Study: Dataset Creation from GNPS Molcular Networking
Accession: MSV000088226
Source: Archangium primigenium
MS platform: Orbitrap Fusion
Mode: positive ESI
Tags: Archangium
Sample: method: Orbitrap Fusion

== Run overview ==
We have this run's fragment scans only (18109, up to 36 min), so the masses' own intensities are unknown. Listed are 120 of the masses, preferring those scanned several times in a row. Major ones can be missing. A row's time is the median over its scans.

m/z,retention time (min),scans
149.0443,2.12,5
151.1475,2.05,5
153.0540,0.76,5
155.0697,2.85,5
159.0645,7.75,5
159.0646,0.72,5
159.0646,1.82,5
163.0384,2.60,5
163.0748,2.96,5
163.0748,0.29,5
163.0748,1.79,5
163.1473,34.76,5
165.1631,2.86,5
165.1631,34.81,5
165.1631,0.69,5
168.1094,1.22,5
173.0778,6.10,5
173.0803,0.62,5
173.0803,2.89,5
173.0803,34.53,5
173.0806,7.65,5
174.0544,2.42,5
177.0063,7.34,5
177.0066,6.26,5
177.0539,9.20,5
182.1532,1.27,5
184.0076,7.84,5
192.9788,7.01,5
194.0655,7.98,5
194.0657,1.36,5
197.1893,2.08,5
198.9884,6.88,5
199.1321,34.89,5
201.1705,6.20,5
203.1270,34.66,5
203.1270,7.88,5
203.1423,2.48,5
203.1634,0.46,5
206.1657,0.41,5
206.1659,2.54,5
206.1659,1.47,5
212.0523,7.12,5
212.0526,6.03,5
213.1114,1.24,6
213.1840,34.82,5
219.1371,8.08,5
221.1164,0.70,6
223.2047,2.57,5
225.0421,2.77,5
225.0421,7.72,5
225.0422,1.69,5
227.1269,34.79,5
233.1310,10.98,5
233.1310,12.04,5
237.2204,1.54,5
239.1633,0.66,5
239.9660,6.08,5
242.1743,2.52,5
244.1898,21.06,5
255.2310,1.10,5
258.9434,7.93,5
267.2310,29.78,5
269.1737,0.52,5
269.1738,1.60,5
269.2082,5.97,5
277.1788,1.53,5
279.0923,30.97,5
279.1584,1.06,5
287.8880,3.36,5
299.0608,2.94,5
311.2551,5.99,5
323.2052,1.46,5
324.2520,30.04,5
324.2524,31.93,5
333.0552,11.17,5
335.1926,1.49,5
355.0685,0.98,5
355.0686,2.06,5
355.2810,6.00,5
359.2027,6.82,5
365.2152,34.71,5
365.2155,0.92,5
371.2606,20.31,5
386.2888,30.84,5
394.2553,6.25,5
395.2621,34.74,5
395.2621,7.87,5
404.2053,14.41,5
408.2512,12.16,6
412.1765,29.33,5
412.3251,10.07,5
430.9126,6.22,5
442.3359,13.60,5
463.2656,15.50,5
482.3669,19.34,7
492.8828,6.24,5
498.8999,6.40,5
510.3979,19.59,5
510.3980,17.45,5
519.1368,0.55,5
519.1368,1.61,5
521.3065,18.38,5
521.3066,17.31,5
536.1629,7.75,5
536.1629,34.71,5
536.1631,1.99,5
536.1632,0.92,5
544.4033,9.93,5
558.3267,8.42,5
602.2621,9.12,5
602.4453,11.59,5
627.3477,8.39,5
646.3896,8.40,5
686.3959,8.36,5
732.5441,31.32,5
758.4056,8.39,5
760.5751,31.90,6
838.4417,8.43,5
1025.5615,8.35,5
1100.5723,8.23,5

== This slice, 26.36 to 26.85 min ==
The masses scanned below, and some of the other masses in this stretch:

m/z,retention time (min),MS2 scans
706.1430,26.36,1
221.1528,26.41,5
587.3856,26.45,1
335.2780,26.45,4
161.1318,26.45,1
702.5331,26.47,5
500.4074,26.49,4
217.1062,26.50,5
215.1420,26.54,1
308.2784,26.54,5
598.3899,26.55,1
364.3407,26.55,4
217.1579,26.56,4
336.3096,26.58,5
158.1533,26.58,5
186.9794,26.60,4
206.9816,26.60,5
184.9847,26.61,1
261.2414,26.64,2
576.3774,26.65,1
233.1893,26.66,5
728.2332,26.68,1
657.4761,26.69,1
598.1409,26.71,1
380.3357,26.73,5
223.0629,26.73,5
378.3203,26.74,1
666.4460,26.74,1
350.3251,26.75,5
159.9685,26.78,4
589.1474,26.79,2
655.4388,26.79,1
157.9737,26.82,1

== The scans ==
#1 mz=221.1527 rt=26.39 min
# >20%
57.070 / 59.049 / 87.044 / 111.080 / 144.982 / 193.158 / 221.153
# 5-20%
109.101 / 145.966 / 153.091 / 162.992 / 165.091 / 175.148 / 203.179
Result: C14H21O2+; most likely C14H20O2 as [M+H]+. No structure assigned.
Assigned peaks:
m/z 57.070 C4H9+
m/z 59.049 C3H7O+
m/z 87.044 C4H7O2+
m/z 109.101 C8H13+
m/z 111.080 C7H11O+
m/z 153.091 C9H13O2+
m/z 165.091 C10H13O2+
m/z 175.148 C13H19+
m/z 193.158 C13H21O+
m/z 221.153 C14H21O2+ (precursor)

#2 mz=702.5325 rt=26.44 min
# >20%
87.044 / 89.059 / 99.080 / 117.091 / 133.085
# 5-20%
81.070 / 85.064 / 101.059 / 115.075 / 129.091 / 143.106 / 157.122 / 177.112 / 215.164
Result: C35H76NO12+; most likely C35H72O12 as [M+NH4]+. No structure assigned.
Assigned peaks:
m/z 81.070 C6H9+
m/z 85.064 C5H9O+
m/z 87.044 C4H7O2+
m/z 89.059 C4H9O2+
m/z 99.080 C6H11O+
m/z 101.059 C5H9O2+
m/z 115.075 C6H11O2+
m/z 117.091 C6H13O2+
m/z 129.091 C7H13O2+
m/z 143.106 C8H15O2+
m/z 157.122 C9H17O2+
m/z 177.112 C8H17O4+
m/z 215.164 C12H23O3+

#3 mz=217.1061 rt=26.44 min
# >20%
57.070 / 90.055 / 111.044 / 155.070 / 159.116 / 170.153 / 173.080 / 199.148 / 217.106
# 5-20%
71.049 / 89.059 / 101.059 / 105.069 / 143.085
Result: Tentatively Lactone G (AA-DEG), O=C1CCCCC(=O)OCCOCCO1 or a related isomer (C10H16O5, [M+H]+).
Chance of each structure for C10H16O5 [M+H]+:
25% Lactone G (AA-DEG), O=C1CCCCC(=O)OCCOCCO1
75% something else
Assigned peaks:
m/z 57.070 C4H9+
m/z 71.049 C4H7O+
m/z 89.059 C4H9O2+
m/z 101.059 C5H9O2+
m/z 105.069 C8H9+
m/z 111.044 C6H7O2+
m/z 155.070 C8H11O3+
m/z 173.080 C8H13O4+
m/z 217.106 C10H17O5+ (precursor)

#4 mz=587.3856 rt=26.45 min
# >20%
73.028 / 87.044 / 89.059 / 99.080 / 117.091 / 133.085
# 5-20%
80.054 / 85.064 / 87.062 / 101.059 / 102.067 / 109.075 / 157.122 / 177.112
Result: Low-mass fragments fit 157.122 C9H17O2+, 117.091 C6H13O2+, 101.059 C5H9O2+, 99.080 C6H11O+, 89.059 C4H9O2+, 87.044 C4H7O2+, 85.064 C5H9O+, 73.028 C3H5O2+. Commonly read as 89.059 (polyethylene glycol unit), though other structures fit.

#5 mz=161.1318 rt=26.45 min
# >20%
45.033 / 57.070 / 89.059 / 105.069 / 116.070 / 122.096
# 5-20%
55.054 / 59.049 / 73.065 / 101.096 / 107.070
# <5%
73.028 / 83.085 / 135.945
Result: The ion is C12H17+. This ion alone may not settle the call. Some main peaks are unassigned, so the spectrum may be mixed.

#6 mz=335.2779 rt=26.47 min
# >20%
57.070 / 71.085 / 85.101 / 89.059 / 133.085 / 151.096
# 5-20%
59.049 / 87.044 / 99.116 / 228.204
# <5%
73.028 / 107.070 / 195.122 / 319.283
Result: Tentatively 2-[2-[2-(2-decoxyethoxy)ethoxy]ethoxy]ethanol, CCCCCCCCCCOCCOCCOCCOCCO or a related isomer (C18H38O5, [M+H]+).
Assigned peaks:
m/z 57.070 C4H9+
m/z 59.049 C3H7O+
m/z 71.085 C5H11+
m/z 73.028 C3H5O2+
m/z 85.101 C6H13+
m/z 87.044 C4H7O2+
m/z 99.116 C7H15+
m/z 107.070 C4H11O3+
m/z 151.096 C6H15O4+
m/z 195.122 C8H19O5+

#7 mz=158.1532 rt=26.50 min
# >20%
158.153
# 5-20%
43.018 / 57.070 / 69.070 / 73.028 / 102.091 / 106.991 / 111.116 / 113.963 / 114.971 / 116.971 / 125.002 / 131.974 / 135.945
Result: C9H20NO+; most likely C9H19NO as [M+H]+. No structure assigned.

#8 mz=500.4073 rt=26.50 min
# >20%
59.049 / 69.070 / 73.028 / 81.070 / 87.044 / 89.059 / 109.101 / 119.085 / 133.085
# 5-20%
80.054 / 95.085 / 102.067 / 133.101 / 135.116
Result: C32H54NO3+; most likely C32H50O3 as [M+NH4]+. No structure assigned.
Assigned peaks:
m/z 59.049 C3H7O+
m/z 69.070 C5H9+
m/z 73.028 C3H5O2+
m/z 81.070 C6H9+
m/z 87.044 C4H7O2+
m/z 95.085 C7H11+
m/z 109.101 C8H13+
m/z 119.085 C9H11+
m/z 135.116 C10H15+

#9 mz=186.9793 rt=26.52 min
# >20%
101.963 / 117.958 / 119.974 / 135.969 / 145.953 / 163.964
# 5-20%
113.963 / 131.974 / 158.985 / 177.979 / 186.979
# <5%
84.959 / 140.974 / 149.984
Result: Likely inorganic or metal-containing ion.

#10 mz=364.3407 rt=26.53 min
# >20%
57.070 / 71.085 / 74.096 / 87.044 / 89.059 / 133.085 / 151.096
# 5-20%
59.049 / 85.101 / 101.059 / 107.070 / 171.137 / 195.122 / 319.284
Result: Best ion formula, uncertain: C20H46NO4+.
Assigned peaks:
m/z 57.070 C4H9+
m/z 59.049 C3H7O+
m/z 71.085 C5H11+
m/z 85.101 C6H13+
m/z 87.044 C4H7O2+
m/z 101.059 C5H9O2+
m/z 107.070 C4H11O3+
m/z 151.096 C6H15O4+
m/z 171.137 C10H19O2+
m/z 319.284 C18H39O4+

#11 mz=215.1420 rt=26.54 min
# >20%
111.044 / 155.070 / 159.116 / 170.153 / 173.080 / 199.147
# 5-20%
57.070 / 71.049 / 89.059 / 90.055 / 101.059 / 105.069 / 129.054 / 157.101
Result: The ion is C15H19O+. This ion alone may not settle the call. Some main peaks are unassigned, so the spectrum may be mixed.

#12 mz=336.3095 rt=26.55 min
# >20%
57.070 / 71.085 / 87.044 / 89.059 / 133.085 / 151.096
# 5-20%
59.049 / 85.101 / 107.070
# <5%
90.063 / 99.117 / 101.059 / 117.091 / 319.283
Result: Tentatively Triethylene Glycol Monododecyl Ether, CCCCCCCCCCCCOCCOCCOCCO or a related isomer (C18H38O4, [M+NH4]+). Class: Organooxygen compounds.
Assigned peaks:
m/z 57.070 C4H9+
m/z 59.049 C3H7O+
m/z 71.085 C5H11+
m/z 85.101 C6H13+
m/z 87.044 C4H7O2+
m/z 107.070 C4H11O3+
m/z 151.096 C6H15O4+

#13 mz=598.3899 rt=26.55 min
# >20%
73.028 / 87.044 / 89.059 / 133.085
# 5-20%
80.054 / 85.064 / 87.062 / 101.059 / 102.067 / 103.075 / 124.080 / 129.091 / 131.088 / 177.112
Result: Ranked ion formulas (unconfirmed): C30H57NNaO9+, score 0.08. Low-mass fragments fit 129.091 C7H13O2+, 103.075 C5H11O2+, 101.059 C5H9O2+, 89.059 C4H9O2+, 87.044 C4H7O2+, 85.064 C5H9O+, 73.028 C3H5O2+. Commonly read as 89.059 (polyethylene glycol unit), though other structures fit.

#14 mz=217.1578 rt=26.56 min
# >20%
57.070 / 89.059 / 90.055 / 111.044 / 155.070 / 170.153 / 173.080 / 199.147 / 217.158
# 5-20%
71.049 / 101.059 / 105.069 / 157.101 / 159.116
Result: Best ion formula, uncertain: C15H21O+.

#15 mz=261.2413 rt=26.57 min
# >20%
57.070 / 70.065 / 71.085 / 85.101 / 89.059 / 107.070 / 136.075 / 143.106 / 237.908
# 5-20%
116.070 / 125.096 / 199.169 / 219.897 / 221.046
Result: Low-mass fragments fit 107.070 C4H11O3+, 89.059 C4H9O2+, 85.101 C6H13+, 71.085 C5H11+, 57.070 C4H9+. Commonly read as 89.059 (polyethylene glycol unit), though other structures fit.

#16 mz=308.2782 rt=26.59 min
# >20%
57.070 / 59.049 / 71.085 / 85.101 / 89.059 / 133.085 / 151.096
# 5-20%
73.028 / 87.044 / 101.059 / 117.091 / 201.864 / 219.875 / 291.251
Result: Tentatively 2-[2-(2-decoxyethoxy)ethoxy]ethanol, CCCCCCCCCCOCCOCCOCCO or a related isomer (C16H34O4, [M+NH4]+).
Chance of each structure for C16H34O4 [M+NH4]+:
14% 2-[2-(2-decoxyethoxy)ethoxy]ethanol, CCCCCCCCCCOCCOCCOCCO
86% something else
Assigned peaks:
m/z 57.070 C4H9+
m/z 59.049 C3H7O+
m/z 71.085 C5H11+
m/z 73.028 C3H5O2+
m/z 85.101 C6H13+
m/z 87.044 C4H7O2+
m/z 101.059 C5H9O2+
m/z 117.091 C6H13O2+
m/z 151.096 C6H15O4+
m/z 291.251 C16H35O4+

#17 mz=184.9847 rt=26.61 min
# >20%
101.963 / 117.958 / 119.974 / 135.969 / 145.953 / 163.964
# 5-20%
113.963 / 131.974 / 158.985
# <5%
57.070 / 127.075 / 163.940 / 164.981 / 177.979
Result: Likely inorganic or metal-containing ion.

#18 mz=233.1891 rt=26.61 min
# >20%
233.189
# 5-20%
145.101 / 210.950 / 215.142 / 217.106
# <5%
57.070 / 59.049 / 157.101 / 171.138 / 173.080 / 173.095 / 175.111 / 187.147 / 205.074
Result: Best ion formula, uncertain: C16H25O+. The call may need more than this one scan.

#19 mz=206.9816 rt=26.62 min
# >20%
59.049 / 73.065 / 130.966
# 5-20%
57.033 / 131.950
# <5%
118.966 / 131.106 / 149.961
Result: Neutral losses: C2H5NO2 to 131.950.

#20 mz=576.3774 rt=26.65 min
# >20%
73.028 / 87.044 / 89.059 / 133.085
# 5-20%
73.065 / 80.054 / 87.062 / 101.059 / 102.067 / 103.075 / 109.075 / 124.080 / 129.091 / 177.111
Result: Low-mass fragments fit 129.091 C7H13O2+, 103.075 C5H11O2+, 101.059 C5H9O2+, 89.059 C4H9O2+, 87.044 C4H7O2+, 73.065 C4H9O+, 73.028 C3H5O2+. Commonly read as 89.059 (polyethylene glycol unit), though other structures fit.

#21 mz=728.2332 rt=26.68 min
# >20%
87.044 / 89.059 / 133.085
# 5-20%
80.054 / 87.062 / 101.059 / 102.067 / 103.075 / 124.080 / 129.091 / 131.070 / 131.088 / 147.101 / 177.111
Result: Low-mass fragments fit 147.101 C7H15O3+, 131.070 C6H11O3+, 129.091 C7H13O2+, 103.075 C5H11O2+, 101.059 C5H9O2+, 89.059 C4H9O2+, 87.044 C4H7O2+. Commonly read as 89.059 (polyethylene glycol unit), though other structures fit.

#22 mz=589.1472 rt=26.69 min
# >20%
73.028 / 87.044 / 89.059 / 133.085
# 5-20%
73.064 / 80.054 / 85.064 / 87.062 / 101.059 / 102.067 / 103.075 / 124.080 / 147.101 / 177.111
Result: Ranked ion formulas (unconfirmed): C35H25O9+, score 0.54. Assuming C35H25O9+: fragments: 101.059 C5H9O2+, 87.044 C4H7O2+, 85.064 C5H9O+, 73.064 C4H9O+, 73.028 C3H5O2+.

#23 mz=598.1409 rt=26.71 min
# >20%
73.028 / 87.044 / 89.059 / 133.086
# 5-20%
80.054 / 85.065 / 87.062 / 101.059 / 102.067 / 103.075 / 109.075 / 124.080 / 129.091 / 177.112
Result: Low-mass fragments fit 129.091 C7H13O2+, 103.075 C5H11O2+, 101.059 C5H9O2+, 89.059 C4H9O2+, 87.044 C4H7O2+, 85.065 C5H9O+, 73.028 C3H5O2+. Commonly read as 89.059 (polyethylene glycol unit), though other structures fit.

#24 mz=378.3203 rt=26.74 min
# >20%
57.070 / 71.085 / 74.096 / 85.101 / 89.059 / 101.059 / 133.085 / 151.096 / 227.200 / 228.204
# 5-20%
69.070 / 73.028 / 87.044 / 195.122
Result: Best ion formula, uncertain: C20H44NO5+.
Assigned peaks:
m/z 57.070 C4H9+
m/z 69.070 C5H9+
m/z 71.085 C5H11+
m/z 73.028 C3H5O2+
m/z 85.101 C6H13+
m/z 87.044 C4H7O2+
m/z 101.059 C5H9O2+
m/z 151.096 C6H15O4+
m/z 195.122 C8H19O5+

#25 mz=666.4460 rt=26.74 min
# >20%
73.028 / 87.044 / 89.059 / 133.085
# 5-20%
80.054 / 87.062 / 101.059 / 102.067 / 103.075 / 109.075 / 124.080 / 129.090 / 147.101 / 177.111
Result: Low-mass fragments fit 147.101 C7H15O3+, 129.090 C7H13O2+, 103.075 C5H11O2+, 101.059 C5H9O2+, 89.059 C4H9O2+, 87.044 C4H7O2+, 73.028 C3H5O2+. Commonly read as 89.059 (polyethylene glycol unit), though other structures fit.

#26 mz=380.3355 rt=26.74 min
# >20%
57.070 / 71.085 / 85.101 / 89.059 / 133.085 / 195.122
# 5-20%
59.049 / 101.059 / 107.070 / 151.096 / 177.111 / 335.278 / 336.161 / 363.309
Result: Likely 3,6,9,12-Tetraoxatetracosan-1-ol, CCCCCCCCCCCCOCCOCCOCCOCCO or a close isomer (C20H42O5, [M+NH4]+). Class: Organooxygen compounds.
Assigned peaks:
m/z 57.070 C4H9+
m/z 59.049 C3H7O+
m/z 71.085 C5H11+
m/z 85.101 C6H13+
m/z 101.059 C5H9O2+
m/z 107.070 C4H11O3+
m/z 151.096 C6H15O4+
m/z 195.122 C8H19O5+
m/z 335.278 C18H39O5+
m/z 363.309 C20H43O5+

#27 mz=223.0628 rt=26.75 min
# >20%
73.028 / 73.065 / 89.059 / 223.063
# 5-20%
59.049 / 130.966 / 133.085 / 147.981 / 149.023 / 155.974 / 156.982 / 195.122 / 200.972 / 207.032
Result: Low-mass fragments fit 89.059 C4H9O2+, 73.065 C4H9O+, 73.028 C3H5O2+, 59.049 C3H7O+. Commonly read as 89.059 (polyethylene glycol unit), though other structures fit.

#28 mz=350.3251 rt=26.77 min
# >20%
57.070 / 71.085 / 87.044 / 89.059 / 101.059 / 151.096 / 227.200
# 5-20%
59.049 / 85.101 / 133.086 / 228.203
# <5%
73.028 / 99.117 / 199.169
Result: C19H44NO4+; most likely C19H40O4 as [M+NH4]+. No structure assigned. Class: Organooxygen compounds.
Chance of each structure for C19H40O4 [M+NH4]+:
45% 2-[2-(2-tridecoxyethoxy)ethoxy]ethanol, CCCCCCCCCCCCCOCCOCCOCCO
5% 2-[2-[2-(11-methyldodecoxy)ethoxy]ethoxy]ethanol, CC(C)CCCCCCCCCCOCCOCCOCCO
50% something else
Assigned peaks:
m/z 57.070 C4H9+
m/z 59.049 C3H7O+
m/z 71.085 C5H11+
m/z 85.101 C6H13+
m/z 87.044 C4H7O2+
m/z 101.059 C5H9O2+
m/z 151.096 C6H15O4+

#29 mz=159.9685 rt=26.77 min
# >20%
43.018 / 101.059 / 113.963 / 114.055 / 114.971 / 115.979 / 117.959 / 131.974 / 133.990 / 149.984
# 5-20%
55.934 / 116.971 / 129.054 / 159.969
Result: Reads as iron adduct ion (FeC3H6NO3+).

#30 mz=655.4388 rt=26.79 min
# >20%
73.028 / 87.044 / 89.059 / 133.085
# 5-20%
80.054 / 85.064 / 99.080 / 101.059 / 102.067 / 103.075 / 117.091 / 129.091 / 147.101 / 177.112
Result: Ranked ion formulas (unconfirmed): C36H63O10+, score 0.72. The first would be C36H62O10 as [M+H]+. Assuming C36H63O10+: assigned product ions: 147.101 C7H15O3+, 129.091 C7H13O2+, 117.091 C6H13O2+, 103.075 C5H11O2+, 101.059 C5H9O2+, 99.080 C6H11O+, 87.044 C4H7O2+, 85.064 C5H9O+, 73.028 C3H5O2+.

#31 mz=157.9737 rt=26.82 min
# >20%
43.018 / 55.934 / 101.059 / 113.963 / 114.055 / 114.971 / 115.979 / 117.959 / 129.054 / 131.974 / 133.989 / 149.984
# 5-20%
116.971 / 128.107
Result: Unassigned.

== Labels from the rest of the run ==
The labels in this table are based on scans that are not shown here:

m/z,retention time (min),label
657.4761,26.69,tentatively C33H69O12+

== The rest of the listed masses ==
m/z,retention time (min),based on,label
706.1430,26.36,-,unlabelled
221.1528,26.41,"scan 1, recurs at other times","probably C14H20O2 [M+H]+ (perhaps background, or a peak's tail)"
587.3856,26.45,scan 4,unlabelled
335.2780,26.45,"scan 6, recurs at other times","tentatively 2-[2-[2-(2-decoxyethoxy)ethoxy]ethoxy]ethanol or an isomer, C18H38O5 [M+H]+, usually a lab contaminant (perhaps background, or a peak's tail)"
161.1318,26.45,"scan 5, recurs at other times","probably C12H17+ (the spectrum may be mixed) (perhaps background, or a peak's tail)"
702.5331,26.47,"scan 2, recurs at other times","probably C35H72O12 [M+NH4]+ (perhaps background, or a peak's tail)"
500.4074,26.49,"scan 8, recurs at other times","probably C32H50O3 [M+NH4]+ (perhaps background, or a peak's tail)"
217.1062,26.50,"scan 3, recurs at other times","tentatively Lactone G (AA-DEG) or an isomer, C10H16O5 [M+H]+, usually a lab contaminant (perhaps background, or a peak's tail)"
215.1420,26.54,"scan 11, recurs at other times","probably C15H19O+ (the spectrum may be mixed) (perhaps background, or a peak's tail)"
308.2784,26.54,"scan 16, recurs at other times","tentatively 2-[2-(2-decoxyethoxy)ethoxy]ethanol or an isomer, C16H34O4 [M+NH4]+, usually a lab contaminant (perhaps background, or a peak's tail)"
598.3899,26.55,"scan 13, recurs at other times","unlabelled (perhaps background, or a peak's tail)"
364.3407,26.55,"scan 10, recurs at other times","tentatively C20H46NO4+ (perhaps background, or a peak's tail)"
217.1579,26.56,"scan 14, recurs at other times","tentatively C15H21O+ (perhaps background, or a peak's tail)"
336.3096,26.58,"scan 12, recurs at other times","tentatively Triethylene Glycol Monododecyl Ether or an isomer, C18H38O4 [M+NH4]+, usually a lab contaminant (perhaps background, or a peak's tail)"
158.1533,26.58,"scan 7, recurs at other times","probably C9H19NO [M+H]+ (perhaps background, or a peak's tail)"
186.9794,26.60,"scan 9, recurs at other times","probably an inorganic or metal-containing ion (perhaps background, or a peak's tail)"
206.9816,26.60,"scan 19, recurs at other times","unlabelled (perhaps background, or a peak's tail)"
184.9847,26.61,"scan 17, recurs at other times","probably an inorganic or metal-containing ion (perhaps background, or a peak's tail)"
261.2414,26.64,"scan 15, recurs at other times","unlabelled (perhaps background, or a peak's tail)"
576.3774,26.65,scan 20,unlabelled
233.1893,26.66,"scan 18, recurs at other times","tentatively C16H25O+ (perhaps background, or a peak's tail)"
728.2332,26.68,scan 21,unlabelled
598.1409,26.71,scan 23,unlabelled
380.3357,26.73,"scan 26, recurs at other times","likely 3,6,9,12-Tetraoxatetracosan-1-ol or an isomer, C20H42O5 [M+NH4]+, usually a lab contaminant (perhaps background, or a peak's tail)"
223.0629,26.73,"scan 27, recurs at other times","unlabelled (perhaps background, or a peak's tail)"
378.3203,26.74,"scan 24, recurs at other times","tentatively C20H44NO5+ (perhaps background, or a peak's tail)"
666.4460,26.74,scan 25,unlabelled
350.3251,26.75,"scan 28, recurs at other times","probably C19H40O4 [M+NH4]+ (perhaps background, or a peak's tail)"
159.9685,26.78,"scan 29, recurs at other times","probably an iron adduct ion (perhaps background, or a peak's tail)"
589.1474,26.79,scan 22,unlabelled
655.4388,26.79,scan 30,unlabelled
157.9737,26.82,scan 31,unlabelled